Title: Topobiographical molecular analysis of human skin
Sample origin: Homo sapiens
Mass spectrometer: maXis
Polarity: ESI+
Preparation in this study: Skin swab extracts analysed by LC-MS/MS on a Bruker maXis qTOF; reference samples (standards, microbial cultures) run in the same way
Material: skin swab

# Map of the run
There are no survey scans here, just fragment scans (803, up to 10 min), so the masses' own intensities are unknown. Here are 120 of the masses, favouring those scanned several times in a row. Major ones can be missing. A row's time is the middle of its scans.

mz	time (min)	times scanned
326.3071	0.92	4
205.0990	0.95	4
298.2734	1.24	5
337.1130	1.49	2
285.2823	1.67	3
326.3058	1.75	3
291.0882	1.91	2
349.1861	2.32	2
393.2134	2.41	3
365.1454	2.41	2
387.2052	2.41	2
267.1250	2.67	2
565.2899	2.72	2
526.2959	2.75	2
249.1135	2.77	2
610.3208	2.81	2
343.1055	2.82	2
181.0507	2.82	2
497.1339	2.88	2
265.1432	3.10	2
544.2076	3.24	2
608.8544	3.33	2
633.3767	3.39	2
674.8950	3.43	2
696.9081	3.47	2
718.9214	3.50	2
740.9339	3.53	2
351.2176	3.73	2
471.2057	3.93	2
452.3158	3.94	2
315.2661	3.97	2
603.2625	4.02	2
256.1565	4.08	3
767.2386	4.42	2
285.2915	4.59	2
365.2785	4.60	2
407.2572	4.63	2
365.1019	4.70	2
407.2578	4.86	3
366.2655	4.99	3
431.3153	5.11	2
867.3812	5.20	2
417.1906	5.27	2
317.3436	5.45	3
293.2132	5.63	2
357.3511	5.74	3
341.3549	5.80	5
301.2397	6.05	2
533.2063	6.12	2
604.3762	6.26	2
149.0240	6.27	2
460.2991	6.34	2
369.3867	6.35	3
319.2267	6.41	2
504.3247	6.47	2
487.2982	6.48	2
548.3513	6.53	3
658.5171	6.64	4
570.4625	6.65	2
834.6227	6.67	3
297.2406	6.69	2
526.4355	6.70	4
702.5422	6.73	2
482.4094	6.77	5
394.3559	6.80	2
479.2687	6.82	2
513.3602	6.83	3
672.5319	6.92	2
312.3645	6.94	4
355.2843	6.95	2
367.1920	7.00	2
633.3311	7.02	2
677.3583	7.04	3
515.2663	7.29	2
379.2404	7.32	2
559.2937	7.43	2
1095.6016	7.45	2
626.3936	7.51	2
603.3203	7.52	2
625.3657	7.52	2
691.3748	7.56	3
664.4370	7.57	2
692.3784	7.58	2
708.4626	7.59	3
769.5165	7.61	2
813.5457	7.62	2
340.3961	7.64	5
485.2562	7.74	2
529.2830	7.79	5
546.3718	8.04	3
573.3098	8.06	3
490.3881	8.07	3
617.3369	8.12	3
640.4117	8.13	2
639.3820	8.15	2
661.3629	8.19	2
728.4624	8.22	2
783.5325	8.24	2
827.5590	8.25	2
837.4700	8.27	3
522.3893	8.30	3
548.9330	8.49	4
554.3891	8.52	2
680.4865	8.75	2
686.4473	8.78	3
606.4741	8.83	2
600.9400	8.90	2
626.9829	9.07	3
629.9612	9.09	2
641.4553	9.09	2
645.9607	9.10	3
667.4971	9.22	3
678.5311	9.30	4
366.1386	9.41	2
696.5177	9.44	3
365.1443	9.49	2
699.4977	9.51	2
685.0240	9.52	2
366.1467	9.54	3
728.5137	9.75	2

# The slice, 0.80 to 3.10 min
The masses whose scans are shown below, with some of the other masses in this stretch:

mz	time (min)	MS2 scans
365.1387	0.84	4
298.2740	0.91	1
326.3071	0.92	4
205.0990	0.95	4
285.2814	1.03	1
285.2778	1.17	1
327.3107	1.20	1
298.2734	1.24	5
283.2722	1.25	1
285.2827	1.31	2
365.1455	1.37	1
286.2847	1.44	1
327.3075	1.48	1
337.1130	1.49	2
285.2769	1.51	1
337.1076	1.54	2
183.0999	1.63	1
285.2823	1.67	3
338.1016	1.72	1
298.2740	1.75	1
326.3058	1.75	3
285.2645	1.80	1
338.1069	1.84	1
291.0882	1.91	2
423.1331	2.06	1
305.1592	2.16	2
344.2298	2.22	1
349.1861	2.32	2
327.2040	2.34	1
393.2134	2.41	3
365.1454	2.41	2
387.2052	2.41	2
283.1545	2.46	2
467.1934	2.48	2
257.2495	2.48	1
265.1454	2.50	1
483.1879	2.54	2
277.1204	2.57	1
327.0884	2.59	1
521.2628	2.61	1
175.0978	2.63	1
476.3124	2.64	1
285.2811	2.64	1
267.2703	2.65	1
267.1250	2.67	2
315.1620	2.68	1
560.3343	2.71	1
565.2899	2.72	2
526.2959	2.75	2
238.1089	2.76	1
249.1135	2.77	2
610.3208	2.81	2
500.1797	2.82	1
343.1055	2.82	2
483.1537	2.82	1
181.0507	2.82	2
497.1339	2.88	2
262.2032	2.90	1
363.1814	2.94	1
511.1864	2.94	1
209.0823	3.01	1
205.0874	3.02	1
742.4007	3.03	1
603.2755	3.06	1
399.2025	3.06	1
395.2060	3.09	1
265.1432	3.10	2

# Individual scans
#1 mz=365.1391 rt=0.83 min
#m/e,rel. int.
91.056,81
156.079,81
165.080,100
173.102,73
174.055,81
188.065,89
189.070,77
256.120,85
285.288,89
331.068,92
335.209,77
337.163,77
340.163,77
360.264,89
Ion formula C20H22NaO5+; adduct and structure open. This ion alone may not settle the call.

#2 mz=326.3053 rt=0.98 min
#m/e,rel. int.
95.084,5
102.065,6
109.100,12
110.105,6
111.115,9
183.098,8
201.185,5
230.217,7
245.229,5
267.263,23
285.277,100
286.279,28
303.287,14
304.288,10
Best ion formula, uncertain: C20H40NO2+. This scan alone may not settle the call. Confidence 0.89.
Fragment ions: 95.084 C7H11+; 109.100 C8H13+; 111.115 C8H15+; 201.185 C12H25O2+; 285.277 C18H37O2+
Chance of each structure for C20H36O2 [M+NH4]+: Sclareol, C=CC(C)(O)CCC1C(C)(O)CCC2C(C)(C)CCCC21C: 28%; something else: 72%

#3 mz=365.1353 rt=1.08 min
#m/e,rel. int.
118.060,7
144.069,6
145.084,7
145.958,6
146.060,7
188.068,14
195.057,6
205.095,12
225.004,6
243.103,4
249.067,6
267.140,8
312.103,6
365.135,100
Ion formula C20H22NaO5+; adduct and structure open. This ion alone may not settle the call.

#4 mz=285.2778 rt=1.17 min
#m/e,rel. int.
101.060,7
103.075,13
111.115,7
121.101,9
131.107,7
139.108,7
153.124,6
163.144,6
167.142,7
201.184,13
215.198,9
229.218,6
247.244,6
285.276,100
Best ion formula, uncertain: C18H37O2+.

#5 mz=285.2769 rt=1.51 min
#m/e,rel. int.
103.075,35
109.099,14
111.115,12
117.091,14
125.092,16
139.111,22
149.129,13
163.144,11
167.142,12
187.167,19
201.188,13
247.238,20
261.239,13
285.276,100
[M+H]+ of C18H36O2; a weak lead is Methyl heptadecanoate, CCCCCCCCCCCCCCCCC(=O)OC or something close to it.

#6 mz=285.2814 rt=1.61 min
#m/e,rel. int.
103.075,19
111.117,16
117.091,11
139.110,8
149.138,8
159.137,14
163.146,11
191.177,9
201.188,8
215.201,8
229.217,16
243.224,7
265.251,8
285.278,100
[M+H]+ of C18H36O2; a weak lead is Methyl heptadecanoate, CCCCCCCCCCCCCCCCC(=O)OC or something close to it.

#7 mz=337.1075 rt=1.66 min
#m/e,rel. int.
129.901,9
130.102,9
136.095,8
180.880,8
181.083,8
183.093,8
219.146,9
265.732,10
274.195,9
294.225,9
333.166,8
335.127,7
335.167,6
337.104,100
Best ion formula, uncertain: C18H18NaO5+. This ion alone may not settle the call.

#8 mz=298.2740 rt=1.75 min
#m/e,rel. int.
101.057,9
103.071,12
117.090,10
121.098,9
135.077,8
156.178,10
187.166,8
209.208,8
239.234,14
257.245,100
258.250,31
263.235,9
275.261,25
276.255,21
Best ion formula, uncertain: C18H36NO2+. Confidence 0.86.
Fragment ions: 117.090 C6H13O2+; 187.166 C11H23O2+; 239.234 C16H31O+; 257.245 C16H33O2+; 263.235 C18H31O+

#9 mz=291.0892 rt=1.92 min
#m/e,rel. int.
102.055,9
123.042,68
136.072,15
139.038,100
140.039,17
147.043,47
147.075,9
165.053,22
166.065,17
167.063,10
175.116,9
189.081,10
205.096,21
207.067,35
[M+H]+ of C15H14O6; a weak lead is epicatechin, Oc1cc(O)c2c(c1)OC(c1ccc(O)c(O)c1)C(O)C2 or something close to it. Confidence 0.56. Class: Flavonoids.
Fragment ions: 123.042 C7H7O2+; 139.038 C7H7O3+; 147.043 C9H7O2+; 165.053 C9H9O3+
Chance of each structure for C15H14O6 [M+H]+: epicatechin, Oc1cc(O)c2c(c1)OC(c1ccc(O)c(O)c1)C(O)C2: 35%; 3`,4,4`,5,7-Pentahydroxyflavan, Oc1cc(O)c2c(c1)OC(c1ccc(O)c(O)c1)CC2O: 4%; 2-(2,3-dihydroxyphenyl)-3,4-dihydro-2H-chromene-3,5,7-triol, Oc1cc(O)c2c(c1)OC(c1cccc(O)c1O)C(O)C2: 3%; something else: 58%

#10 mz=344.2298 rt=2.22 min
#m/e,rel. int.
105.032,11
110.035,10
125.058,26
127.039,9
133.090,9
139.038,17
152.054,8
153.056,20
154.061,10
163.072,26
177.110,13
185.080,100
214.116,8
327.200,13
Likely heptaethylene glycol, OCCOCCOCCOCCOCCOCCOCCO (C14H30O8, [M+NH4]+). This scan alone may not settle the call. Confidence 0.74.
Fragment ions: 105.032 C7H5O+; 125.058 C7H9O2+; 127.039 C6H7O3+; 139.038 C7H7O3+; 152.054 C4H10NO5+; 177.110 C8H17O4+ (*CCOCCOCCOCCO); 185.080 C9H13O4+; 327.200 C14H31O8+
Chance of each structure for C14H30O8 [M+NH4]+: heptaethylene glycol, OCCOCCOCCOCCOCCOCCOCCO: 74%; something else: 26%

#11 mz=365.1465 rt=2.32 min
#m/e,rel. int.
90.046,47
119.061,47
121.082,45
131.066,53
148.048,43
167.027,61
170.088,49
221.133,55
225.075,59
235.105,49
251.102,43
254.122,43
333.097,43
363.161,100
Best ion formula, uncertain: C19H22N2NaO4+. This ion alone may not settle the call. Confidence 0.75.
Fragment ions: 119.061 C7H7N2+; 221.133 C17H17+

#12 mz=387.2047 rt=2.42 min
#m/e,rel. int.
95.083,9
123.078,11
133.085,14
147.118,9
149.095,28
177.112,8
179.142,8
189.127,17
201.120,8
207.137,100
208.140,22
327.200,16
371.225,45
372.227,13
Best ion formula, uncertain: C19H31O8+. Confidence 0.57.
Fragment ions: 123.078 C8H11O+; 133.085 C6H13O3+; 149.095 C10H13O+; 177.112 C8H17O4+; 179.142 C12H19O+; 189.127 C13H17O+; 207.137 C13H19O2+
Chance of each structure for C19H30O8 [M+H]+: CC1=CC(=O)CC(C)(C)C1=CC(O)C(C)OC1OC(CO)C(O)C(O)C1O: 6%; Macarangioside D, CC(C=CC1C(CO)=CC(=O)CC1(C)C)OC1OC(CO)C(O)C(O)C1O: 4%; something else: 90%

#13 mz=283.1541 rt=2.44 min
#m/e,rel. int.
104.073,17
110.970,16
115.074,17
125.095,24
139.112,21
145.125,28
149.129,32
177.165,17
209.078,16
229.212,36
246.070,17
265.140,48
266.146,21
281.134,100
Best ion formula, uncertain: C15H23O5+. This scan alone may not settle the call.

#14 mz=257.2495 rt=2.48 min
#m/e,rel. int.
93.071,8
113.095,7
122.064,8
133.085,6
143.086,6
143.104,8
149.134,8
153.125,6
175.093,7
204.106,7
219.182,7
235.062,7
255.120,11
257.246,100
Best ion formula, uncertain: C16H33O2+. This scan alone may not settle the call.

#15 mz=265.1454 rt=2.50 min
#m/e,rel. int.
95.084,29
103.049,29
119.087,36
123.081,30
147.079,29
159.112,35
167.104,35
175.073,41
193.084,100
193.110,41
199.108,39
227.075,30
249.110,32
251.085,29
Best ion formula, uncertain: C15H21O4+. Confidence 0.79.
Fragment ions: 95.084 C7H11+; 123.081 C8H11O+; 147.079 C10H11O+; 167.104 C10H15O2+; 175.073 C11H11O2+; 193.084 C11H13O3+; 249.110 C14H17O4+
Chance of each structure for C15H20O4 [M+H]+: Michelenolide, C=C1C(=O)OC2C1CCC1(C)OC1CCC1(C)OC21: 10%; something else: 90%

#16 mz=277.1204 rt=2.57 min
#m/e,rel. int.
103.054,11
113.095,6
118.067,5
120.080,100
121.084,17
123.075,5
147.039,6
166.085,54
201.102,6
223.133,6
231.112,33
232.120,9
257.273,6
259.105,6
C14H17N2O4+; most likely C14H16N2O4 as [M+H]+. No structure assigned. Confidence 0.77. Class: Carboxylic acids and derivatives.
Fragment ions: 103.054 C8H7+; 113.095 C7H13O+; 120.080 C8H10N+; 123.075 C3H11N2O3+; 147.039 C4H7N2O4+; 166.085 C9H12NO2+; 201.102 C12H13N2O+; 231.112 C13H15N2O2+; 259.105 C14H15N2O3+

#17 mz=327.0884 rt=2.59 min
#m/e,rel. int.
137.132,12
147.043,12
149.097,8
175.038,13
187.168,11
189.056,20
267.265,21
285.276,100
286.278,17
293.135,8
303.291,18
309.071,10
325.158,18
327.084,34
Best ion formula, uncertain: C18H15O6+. This scan alone may not settle the call. Much of the strong signal is not assigned to this ion.

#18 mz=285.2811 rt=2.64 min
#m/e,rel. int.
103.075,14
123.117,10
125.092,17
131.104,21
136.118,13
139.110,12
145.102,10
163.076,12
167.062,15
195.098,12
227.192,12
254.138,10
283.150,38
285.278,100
Best ion formula, uncertain: C18H37O2+. This scan alone may not settle the call.

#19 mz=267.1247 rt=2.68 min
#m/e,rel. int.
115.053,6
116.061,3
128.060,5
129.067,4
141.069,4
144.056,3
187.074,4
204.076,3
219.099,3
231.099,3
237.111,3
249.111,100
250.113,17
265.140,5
Best ion formula, uncertain: C14H19O5+. This scan alone may not settle the call. Confidence 0.67.
Fragment ions: 115.053 C9H7+; 141.069 C11H9+; 187.074 C12H11O2+; 249.111 C14H17O4+

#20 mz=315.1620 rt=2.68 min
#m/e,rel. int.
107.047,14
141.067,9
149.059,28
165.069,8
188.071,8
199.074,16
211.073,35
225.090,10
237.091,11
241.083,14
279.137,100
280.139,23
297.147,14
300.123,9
Reads as metal adduct ion. Confidence 0.55.

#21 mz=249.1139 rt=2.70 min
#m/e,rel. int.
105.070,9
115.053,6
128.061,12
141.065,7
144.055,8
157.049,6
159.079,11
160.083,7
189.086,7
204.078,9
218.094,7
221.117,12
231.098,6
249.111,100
Best ion formula, uncertain: C14H17O4+. Confidence 0.59.
Fragment ions: 105.070 C8H9+; 115.053 C9H7+; 157.049 C7H9O4+; 159.079 C11H11O+; 221.117 C13H17O3+; 231.098 C14H15O3+; 249.111 C14H17O4+ (precursor)

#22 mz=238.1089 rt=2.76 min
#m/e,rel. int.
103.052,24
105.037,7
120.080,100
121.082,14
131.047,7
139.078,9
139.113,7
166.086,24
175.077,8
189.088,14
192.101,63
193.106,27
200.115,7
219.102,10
[M+H]+ of C12H15NO4; a weak lead is N-lactoyl-phenylalanine, CC(O)C(=O)NC(Cc1ccccc1)C(=O)O or something close to it. Confidence 0.58. Class: Carboxylic acids and derivatives.
Fragment ions: 103.052 C8H7+; 120.080 C8H10N+; 131.047 C9H7O+; 166.086 C9H12NO2+; 192.101 C11H14NO2+
Chance of each structure for C12H15NO4 [M+H]+: N-lactoyl-phenylalanine, CC(O)C(=O)NC(Cc1ccccc1)C(=O)O: 22%; 2-[(2-methoxyacetyl)amino]-3-phenylpropanoic acid, COCC(=O)NC(Cc1ccccc1)C(=O)O: 4%; something else: 74%

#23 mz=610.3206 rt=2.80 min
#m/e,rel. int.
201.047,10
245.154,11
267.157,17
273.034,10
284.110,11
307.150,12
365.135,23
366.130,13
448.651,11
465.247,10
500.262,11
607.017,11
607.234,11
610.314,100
Best ion formula, uncertain: C38H44NO6+. This ion alone may not settle the call. Confidence 0.52.
Fragment ions: 245.154 C16H21O2+; 267.157 C15H23O4+; 284.110 C13H18NO6+; 307.150 C17H23O5+; 365.135 C22H21O5+; 366.130 C21H20NO5+; 610.314 C38H44NO6+ (precursor)

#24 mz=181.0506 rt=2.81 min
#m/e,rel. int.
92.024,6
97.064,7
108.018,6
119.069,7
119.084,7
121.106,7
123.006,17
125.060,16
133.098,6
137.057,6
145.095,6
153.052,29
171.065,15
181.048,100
Best ion formula, uncertain: C9H9O4+. This scan alone may not settle the call. Confidence 0.88.
Fragment ions: 97.064 C6H9O+; 125.060 C7H9O2+; 137.057 C8H9O2+; 153.052 C8H9O3+; 181.048 C9H9O4+ (precursor)
Chance of each structure: Syringic acid, COc1cc(C(=O)O)cc(OC)c1O as [M+H-H2O]+: 8%; COc1cc(C=O)cc2c1OCO2 as [M+H]+: 6%; 6-hydroxy-4-methoxy-3H-1-benzofuran-2-one, COc1cc(O)cc2c1CC(=O)O2 as [M+H]+: 5%; 5-hydroxy-7-methoxy-1-benzofuran-3-one, COc1cc(O)cc2c1OCC2=O as [M+H]+: 4%; something else: 77%

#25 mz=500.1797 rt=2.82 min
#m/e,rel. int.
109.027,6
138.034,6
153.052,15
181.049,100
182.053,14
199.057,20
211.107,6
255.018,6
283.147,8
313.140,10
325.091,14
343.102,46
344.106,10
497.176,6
C22H30NO12+; most likely C22H26O12 as [M+NH4]+. No structure assigned. Confidence 0.80.
Fragment ions: 109.027 C6H5O2+; 181.049 C9H9O4+; 199.057 C9H11O5+; 313.140 C19H21O4+; 325.091 C15H17O8+; 343.102 C15H19O9+
Chance of each structure for C22H26O12 [M+NH4]+: 4-Hydroxy-2-methoxyphenol 1-O-(6-O-syringoyl)glucoside, COc1cc(O)ccc1OC1OC(COC(=O)c2cc(OC)c(O)c(OC)c2)C(O)C(O)C1O: 38%; COc1cc(OC2OC(COC(=O)c3cc(OC)c(O)c(OC)c3)C(O)C(O)C2O)ccc1O: 14%; COc1ccc(OC2OC(COC(=O)c3cc(OC)c(O)c(OC)c3)C(O)C(O)C2O)c(O)c1: 9%; something else: 39%

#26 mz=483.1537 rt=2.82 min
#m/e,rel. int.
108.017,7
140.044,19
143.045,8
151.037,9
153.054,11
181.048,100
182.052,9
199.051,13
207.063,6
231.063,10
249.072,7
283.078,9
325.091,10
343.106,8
Comes out with scan 25, and together they fit one molecule, C22H26O12, as [M+NH4]+ there and [M+H]+ here. That would make the ion C22H27O12+.
Fragment ions: 151.037 C8H7O3+; 153.054 C8H9O3+; 181.048 C9H9O4+; 207.063 C11H11O4+; 231.063 C13H11O4+; 249.072 C13H13O5+; 283.078 C13H15O7+; 325.091 C15H17O8+

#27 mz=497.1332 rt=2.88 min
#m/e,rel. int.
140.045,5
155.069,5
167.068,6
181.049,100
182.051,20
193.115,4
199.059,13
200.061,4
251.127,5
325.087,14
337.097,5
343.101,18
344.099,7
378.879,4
Best ion formula, uncertain: C22H25O13+. This scan alone may not settle the call. Confidence 0.51.
Fragment ions: 155.069 C8H11O3+; 167.068 C9H11O3+; 181.049 C9H9O4+; 199.059 C9H11O5+; 251.127 C14H19O4+; 325.087 C15H17O8+; 343.101 C15H19O9+

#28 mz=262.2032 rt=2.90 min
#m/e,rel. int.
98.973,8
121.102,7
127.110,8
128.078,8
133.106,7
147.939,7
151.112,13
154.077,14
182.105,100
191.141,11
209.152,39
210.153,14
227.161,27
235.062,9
Best ion formula, uncertain: C13H28NO4+. This scan alone may not settle the call. Much of the strong signal is not assigned to this ion.

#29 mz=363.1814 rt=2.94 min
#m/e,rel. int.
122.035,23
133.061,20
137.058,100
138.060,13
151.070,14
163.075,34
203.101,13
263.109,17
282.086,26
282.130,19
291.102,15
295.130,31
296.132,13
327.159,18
[M+H]+ of C20H26O6; a weak lead is Secoisolariciresinol, COc1cc(CC(CO)C(CO)Cc2ccc(O)c(OC)c2)ccc1O or something close to it. Confidence 0.56.
Fragment ions: 137.058 C8H9O2+; 163.075 C10H11O2+; 295.130 C19H19O3+; 327.159 C20H23O4+
Chance of each structure for C20H26O6 [M+H]+: Secoisolariciresinol, COc1cc(CC(CO)C(CO)Cc2ccc(O)c(OC)c2)ccc1O: 26%; COc1cc(CC(CO)C(CO)Cc2ccc(O)c(CO)c2)ccc1O: 7%; Tetrahydrodehydrodiconiferyl alcohol, COc1cc(CC(CO)c2cc(CCCO)cc(OC)c2O)ccc1O: 5%; Ligraminol E, COc1cc(CC(CO)Oc2ccc(CCCO)cc2OC)ccc1O: 4%; something else: 58%

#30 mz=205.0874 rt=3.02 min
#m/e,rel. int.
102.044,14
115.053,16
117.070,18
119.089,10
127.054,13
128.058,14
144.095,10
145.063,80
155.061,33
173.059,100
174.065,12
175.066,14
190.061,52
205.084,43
Best ion formula, uncertain: C12H13O3+. Confidence 0.61.
Fragment ions: 115.053 C9H7+; 117.070 C9H9+; 127.054 C10H7+; 145.063 C10H9O+; 173.059 C11H9O2+; 205.084 C12H13O3+ (precursor)

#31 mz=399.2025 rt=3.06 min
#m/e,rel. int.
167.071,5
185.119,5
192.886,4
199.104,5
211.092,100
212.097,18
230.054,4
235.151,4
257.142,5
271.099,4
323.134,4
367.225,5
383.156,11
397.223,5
Best ion formula, uncertain: C18H32NaO8+. This ion alone may not settle the call. Confidence 0.79.
Fragment ions: 167.071 C9H11O3+; 211.092 C9H16NaO4+; 235.151 C11H23O5+

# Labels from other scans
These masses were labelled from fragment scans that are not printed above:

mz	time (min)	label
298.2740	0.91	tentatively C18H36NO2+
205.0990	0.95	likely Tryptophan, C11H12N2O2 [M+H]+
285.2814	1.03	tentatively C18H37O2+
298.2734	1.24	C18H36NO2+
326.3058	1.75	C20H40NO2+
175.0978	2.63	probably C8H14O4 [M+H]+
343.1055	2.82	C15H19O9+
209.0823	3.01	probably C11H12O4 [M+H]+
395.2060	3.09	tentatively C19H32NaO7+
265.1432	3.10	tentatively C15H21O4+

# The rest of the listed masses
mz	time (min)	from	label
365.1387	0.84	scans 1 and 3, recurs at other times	probably C20H22NaO5+ (perhaps background, or a peak's tail)
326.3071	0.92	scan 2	tentatively C20H40NO2+
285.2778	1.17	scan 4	tentatively C18H37O2+
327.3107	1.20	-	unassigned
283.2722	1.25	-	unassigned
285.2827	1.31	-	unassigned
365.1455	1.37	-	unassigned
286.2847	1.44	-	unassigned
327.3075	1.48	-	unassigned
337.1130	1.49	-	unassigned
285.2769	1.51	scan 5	tentatively Methyl heptadecanoate or an isomer, C18H36O2 [M+H]+, often an added standard
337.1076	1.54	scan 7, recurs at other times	tentatively C18H18NaO5+ (perhaps background, or a peak's tail)
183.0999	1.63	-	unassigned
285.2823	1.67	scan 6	tentatively Methyl heptadecanoate or an isomer, C18H36O2 [M+H]+, often an added standard
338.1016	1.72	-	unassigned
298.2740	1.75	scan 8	tentatively C18H36NO2+
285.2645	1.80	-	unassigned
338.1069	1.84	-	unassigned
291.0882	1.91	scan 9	tentatively epicatechin or an isomer, C15H14O6 [M+H]+
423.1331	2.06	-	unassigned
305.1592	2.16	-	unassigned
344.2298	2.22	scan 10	likely heptaethylene glycol, C14H30O8 [M+NH4]+, usually a lab contaminant
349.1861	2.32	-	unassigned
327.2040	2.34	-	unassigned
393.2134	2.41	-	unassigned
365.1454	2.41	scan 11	tentatively C19H22N2NaO4+
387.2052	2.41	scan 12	tentatively C19H31O8+
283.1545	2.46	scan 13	tentatively C15H23O5+
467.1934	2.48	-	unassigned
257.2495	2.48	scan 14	tentatively C16H33O2+
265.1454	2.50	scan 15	tentatively C15H21O4+
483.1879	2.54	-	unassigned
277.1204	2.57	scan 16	probably C14H16N2O4 [M+H]+
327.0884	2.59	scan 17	tentatively C18H15O6+ (the spectrum may be mixed)
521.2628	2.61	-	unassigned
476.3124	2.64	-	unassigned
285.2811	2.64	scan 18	tentatively C18H37O2+
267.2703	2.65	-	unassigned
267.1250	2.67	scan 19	tentatively C14H19O5+
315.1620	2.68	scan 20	probably a metal adduct ion
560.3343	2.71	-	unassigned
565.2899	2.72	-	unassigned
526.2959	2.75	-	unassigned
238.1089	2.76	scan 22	tentatively N-lactoyl-phenylalanine or an isomer, C12H15NO4 [M+H]+
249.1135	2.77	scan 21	tentatively C14H17O4+
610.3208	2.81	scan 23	tentatively C38H44NO6+
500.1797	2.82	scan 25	probably C22H26O12 [M+NH4]+
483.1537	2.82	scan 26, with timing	probably [M+H]+ of the molecule that gives 500.1797 (C22H26O12)
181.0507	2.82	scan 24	tentatively C9H9O4+
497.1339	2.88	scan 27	tentatively C22H25O13+
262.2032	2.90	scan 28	tentatively C13H28NO4+ (the spectrum may be mixed)
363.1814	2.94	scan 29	tentatively Secoisolariciresinol or an isomer, C20H26O6 [M+H]+
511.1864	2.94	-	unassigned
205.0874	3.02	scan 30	tentatively C12H13O3+
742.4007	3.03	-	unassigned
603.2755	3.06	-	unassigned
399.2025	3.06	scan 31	tentatively C18H32NaO8+

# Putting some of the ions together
- At 2.82 min, 2 masses probably come from one molecule, C22H26O12: 500.1797 [M+NH4]+ and 483.1537 [M+H]+.